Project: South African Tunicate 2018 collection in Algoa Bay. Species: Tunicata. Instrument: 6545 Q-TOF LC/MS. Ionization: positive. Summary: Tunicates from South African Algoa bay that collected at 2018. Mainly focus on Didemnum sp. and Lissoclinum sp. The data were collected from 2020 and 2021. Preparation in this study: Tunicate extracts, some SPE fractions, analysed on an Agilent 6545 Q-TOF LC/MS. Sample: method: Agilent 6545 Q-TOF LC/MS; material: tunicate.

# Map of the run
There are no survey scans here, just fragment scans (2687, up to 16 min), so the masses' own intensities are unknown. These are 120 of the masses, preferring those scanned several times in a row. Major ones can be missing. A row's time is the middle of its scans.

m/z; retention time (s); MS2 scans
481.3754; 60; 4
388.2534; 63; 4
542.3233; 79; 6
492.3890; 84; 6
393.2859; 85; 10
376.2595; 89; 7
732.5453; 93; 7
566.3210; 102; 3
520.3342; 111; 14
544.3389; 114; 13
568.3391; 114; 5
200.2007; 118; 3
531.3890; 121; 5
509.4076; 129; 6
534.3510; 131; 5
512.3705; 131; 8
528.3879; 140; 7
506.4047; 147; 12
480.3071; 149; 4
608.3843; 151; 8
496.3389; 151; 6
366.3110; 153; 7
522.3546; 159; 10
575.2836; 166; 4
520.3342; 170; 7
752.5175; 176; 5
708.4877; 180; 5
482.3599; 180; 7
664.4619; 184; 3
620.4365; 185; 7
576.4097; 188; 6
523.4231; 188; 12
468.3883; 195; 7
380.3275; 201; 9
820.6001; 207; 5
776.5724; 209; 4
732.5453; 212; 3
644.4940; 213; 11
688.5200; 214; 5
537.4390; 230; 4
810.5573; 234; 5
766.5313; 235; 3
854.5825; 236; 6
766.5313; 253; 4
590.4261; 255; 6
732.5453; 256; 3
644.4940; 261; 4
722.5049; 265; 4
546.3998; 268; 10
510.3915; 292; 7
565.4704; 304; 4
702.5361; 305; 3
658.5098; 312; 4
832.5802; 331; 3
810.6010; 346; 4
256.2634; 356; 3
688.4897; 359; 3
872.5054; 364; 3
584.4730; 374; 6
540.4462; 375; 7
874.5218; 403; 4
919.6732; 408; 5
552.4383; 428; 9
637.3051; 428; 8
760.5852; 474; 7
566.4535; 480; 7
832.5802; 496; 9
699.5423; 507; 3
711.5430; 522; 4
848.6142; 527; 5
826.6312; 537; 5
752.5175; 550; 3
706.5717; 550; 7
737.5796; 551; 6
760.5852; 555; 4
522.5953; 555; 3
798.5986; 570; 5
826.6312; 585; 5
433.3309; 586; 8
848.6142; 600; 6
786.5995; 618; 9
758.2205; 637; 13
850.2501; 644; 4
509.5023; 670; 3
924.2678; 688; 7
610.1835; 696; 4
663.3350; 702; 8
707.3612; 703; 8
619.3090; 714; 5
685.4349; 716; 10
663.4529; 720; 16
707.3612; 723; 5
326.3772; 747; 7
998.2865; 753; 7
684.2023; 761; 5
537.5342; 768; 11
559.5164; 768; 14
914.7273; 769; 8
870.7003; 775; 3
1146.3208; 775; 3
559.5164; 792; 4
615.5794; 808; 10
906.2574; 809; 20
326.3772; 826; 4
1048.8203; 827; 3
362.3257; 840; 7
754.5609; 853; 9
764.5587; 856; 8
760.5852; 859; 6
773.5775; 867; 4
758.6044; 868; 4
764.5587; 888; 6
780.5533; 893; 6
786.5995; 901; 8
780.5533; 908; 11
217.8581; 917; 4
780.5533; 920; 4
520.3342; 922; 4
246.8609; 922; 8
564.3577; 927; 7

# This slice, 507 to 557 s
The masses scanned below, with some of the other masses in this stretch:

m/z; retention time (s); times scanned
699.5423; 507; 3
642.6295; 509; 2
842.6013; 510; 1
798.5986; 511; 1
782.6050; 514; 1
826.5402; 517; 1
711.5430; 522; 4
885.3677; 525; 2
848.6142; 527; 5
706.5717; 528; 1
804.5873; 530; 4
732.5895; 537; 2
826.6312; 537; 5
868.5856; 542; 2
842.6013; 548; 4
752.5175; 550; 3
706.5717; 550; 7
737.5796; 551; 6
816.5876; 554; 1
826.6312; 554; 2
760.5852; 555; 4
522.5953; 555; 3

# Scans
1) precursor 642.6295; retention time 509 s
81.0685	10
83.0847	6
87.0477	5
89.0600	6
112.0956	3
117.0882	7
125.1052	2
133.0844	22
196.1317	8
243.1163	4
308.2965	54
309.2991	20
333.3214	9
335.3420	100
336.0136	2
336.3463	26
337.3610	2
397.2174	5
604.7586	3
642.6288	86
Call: By mass alone: 89.0600 C4H9O2+, 83.0847 C6H11+. No confident formula. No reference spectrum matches.

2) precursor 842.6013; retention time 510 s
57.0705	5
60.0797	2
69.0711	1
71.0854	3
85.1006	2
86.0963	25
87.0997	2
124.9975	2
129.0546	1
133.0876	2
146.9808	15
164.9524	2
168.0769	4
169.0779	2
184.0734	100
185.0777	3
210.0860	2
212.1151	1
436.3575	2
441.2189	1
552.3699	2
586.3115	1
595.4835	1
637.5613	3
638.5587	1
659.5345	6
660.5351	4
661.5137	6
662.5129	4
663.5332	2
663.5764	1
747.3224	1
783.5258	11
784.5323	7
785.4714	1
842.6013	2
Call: Ion formula probably C48H86NNaO7P+. Estimated probability 0.51.
Peak formulas, by exact mass:
842.6013 = C48H86NNaO7P+ (precursor)
783.5258 = C45H77NaO7P+ loss of C3H9N
146.9808 = C2H5NaO4P+
86.0963 = C5H12N+
57.0705 = C4H9+

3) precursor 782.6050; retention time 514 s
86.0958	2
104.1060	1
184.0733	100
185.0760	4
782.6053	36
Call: Ion formula probably C45H85NO7P+. Estimated probability 0.85.

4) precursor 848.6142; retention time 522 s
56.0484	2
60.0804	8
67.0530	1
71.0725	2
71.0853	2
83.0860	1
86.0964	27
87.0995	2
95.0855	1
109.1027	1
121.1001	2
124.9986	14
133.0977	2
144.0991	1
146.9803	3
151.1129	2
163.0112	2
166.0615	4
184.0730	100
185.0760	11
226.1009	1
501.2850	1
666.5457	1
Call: Ion formula probably C47H88NNaO8P+. Another ion of the same compound would help confirm this. Estimated probability 0.85.
Peak formulas, by exact mass:
86.0964 = C5H12N+
60.0804 = C3H10N+

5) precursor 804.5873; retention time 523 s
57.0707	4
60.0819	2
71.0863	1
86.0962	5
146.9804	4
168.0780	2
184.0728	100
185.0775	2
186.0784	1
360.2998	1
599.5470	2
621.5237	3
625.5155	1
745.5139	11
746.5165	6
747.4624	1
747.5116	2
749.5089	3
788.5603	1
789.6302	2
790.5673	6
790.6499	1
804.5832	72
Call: Ion formula probably C45H84NNaO7P+. Estimated probability 0.81.
Peak formulas, by exact mass:
804.5832 = C45H84NNaO7P+ (precursor)
790.5673 = C44H82NNaO7P+ loss of CH2
745.5139 = C42H75NaO7P+ loss of C3H9N
86.0962 = C5H12N+

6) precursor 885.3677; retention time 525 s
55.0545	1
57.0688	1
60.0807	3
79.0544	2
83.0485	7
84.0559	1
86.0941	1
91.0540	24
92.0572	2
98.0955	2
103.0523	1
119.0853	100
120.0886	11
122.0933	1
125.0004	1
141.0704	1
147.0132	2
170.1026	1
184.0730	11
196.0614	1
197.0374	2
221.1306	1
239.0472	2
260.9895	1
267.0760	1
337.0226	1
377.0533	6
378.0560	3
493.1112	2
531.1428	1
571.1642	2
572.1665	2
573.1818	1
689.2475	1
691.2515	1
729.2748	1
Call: Tentatively CC(C)(c1ccccc1)c1ccc(OP2(=O)OCC3(CO2)COP(=O)(Oc2ccc(C(C)(C)c4ccccc4)cc2C(C)(C)c2ccccc2)OC3)c(C(C)(C)c2ccccc2)c1 (C53H58O8P2, [M+H]+). This scan alone may not settle the call. Estimated probability 0.64.
Peak formulas, by exact mass:
119.0853 = C9H11+
91.0540 = C7H7+
83.0485 = C5H7O+
Structure candidates for C53H58O8P2 [M+H]+, most likely first:
CC(C)(c1ccccc1)c1ccc(OP2(=O)OCC3(CO2)COP(=O)(Oc2ccc(C(C)(C)c4ccccc4)cc2C(C)(C)c2ccccc2)OC3)c(C(C)(C)c2ccccc2)c1, p=0.64
other, p=0.36

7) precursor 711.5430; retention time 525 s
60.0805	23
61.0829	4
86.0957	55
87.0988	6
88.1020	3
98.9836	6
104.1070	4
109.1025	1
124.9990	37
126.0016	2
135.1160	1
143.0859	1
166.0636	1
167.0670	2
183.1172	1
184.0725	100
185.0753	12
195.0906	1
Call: A weak lead: SM 35:4;O2, C40H75N2O6P, [M+H]+. This scan alone may not settle the call. Estimated probability 0.56.
Peak formulas, by exact mass:
104.1070 = C5H14NO+
98.9836 = H4O4P+
86.0957 = C5H12N+
60.0805 = C3H10N+

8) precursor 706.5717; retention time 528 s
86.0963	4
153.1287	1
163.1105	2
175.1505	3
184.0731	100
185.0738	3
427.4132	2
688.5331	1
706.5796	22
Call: Level 3: PC O-31:0 | C39H80NO7P | [M+H]+.

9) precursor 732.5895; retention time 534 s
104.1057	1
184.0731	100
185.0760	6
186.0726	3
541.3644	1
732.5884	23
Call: Lipid: PC O-33:1 (C41H82NO7P, [M+H]+).

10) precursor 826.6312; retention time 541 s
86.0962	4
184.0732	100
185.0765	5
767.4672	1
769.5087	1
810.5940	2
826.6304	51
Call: Ion formula probably C47H89NO8P+. Estimated probability 0.87.
Peak formulas, by exact mass:
826.6304 = C47H89NO8P+ (precursor)
86.0962 = C5H12N+

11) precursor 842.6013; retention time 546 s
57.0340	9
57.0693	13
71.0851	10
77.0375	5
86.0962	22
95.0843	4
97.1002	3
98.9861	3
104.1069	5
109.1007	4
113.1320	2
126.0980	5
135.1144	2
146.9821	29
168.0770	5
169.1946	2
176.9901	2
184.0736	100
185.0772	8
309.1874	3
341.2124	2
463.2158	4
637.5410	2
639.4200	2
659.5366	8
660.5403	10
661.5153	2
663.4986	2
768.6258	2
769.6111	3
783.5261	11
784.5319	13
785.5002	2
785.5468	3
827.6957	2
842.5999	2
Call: Ion formula probably C48H86NNaO7P+. Estimated probability 0.51.
Peak formulas, by exact mass:
842.5999 = C48H86NNaO7P+ (precursor)
783.5261 = C45H77NaO7P+ loss of C3H9N
146.9821 = C2H5NaO4P+
109.1007 = C8H13+
104.1069 = C5H14NO+
86.0962 = C5H12N+
77.0375 = C6H5+
71.0851 = C5H11+
57.0693 = C4H9+
57.0340 = C3H5O+

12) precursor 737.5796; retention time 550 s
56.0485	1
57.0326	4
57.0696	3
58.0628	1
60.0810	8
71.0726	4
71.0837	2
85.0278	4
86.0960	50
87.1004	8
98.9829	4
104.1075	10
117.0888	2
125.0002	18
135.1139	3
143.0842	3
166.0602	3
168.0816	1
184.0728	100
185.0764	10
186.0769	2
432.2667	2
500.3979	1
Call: Likely the lipid PC 31:0 (C39H78NO8P, [M+NH4]+). Estimated probability 0.73.
Peak formulas, by exact mass:
125.0002 = C2H6O4P+
104.1075 = C5H14NO+
86.0960 = C5H12N+
85.0278 = C4H5O2+
60.0810 = C3H10N+
57.0326 = C3H5O+

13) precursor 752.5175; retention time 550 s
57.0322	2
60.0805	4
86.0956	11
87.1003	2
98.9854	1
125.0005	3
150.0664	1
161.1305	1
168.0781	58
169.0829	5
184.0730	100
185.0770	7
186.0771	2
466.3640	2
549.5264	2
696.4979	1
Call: Lipid PC 34:5 (C42H74NO8P, [M+H]+); chains and positions are not fixed. Estimated probability 0.93.
Peak formulas, by exact mass:
168.0781 = C5H15NO3P+
86.0956 = C5H12N+
60.0805 = C3H10N+

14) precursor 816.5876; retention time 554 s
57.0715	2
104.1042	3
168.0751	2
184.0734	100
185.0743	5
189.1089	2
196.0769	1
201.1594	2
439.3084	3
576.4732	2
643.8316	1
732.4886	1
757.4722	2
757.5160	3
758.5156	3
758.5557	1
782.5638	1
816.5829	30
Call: Composition C46H84NNaO7P+; not identified further. Another ion of the same compound would help confirm this. Estimated probability 0.91.

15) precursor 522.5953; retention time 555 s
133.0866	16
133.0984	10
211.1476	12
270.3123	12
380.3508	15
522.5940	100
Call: Composition C36H76N+; not identified further. This scan alone may not settle the call.

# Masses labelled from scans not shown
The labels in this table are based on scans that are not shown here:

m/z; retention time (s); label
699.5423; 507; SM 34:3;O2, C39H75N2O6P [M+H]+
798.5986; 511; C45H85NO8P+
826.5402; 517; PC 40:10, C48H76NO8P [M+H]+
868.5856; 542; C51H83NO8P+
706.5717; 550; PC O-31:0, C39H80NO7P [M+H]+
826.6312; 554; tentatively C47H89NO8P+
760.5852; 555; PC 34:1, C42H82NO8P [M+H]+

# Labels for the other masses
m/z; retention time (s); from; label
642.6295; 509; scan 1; unknown
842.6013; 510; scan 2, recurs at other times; tentatively C48H86NNaO7P+ (perhaps background, or a peak's tail)
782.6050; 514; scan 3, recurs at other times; tentatively C45H85NO7P+ (perhaps background, or a peak's tail)
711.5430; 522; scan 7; tentatively SM 35:4;O2, C40H75N2O6P [M+H]+
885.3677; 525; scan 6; tentatively CC(C)(c1ccccc1)c1ccc(OP2(=O)OCC3(CO2)COP(=O)(Oc2ccc(C(C)(C)c4ccccc4)cc2C(C)(C)c2ccccc2)OC3)c(C(C)(C)c2ccccc2)c1, C53H58O8P2 [M+H]+, usually a lab contaminant
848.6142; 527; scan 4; tentatively C47H88NNaO8P+
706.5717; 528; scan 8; PC O-31:0, C39H80NO7P [M+H]+
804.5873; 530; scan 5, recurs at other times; tentatively C45H84NNaO7P+ (perhaps background, or a peak's tail)
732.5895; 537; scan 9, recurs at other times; PC O-33:1, C41H82NO7P [M+H]+ (perhaps background, or a peak's tail)
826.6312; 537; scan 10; tentatively C47H89NO8P+
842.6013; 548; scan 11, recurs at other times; tentatively C48H86NNaO7P+ (perhaps background, or a peak's tail)
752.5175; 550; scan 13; PC 34:5, C42H74NO8P [M+H]+
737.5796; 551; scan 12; likely PC 31:0, C39H78NO8P [M+NH4]+
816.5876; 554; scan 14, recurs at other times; probably C46H84NNaO7P+ (perhaps background, or a peak's tail)
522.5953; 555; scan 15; probably C36H76N+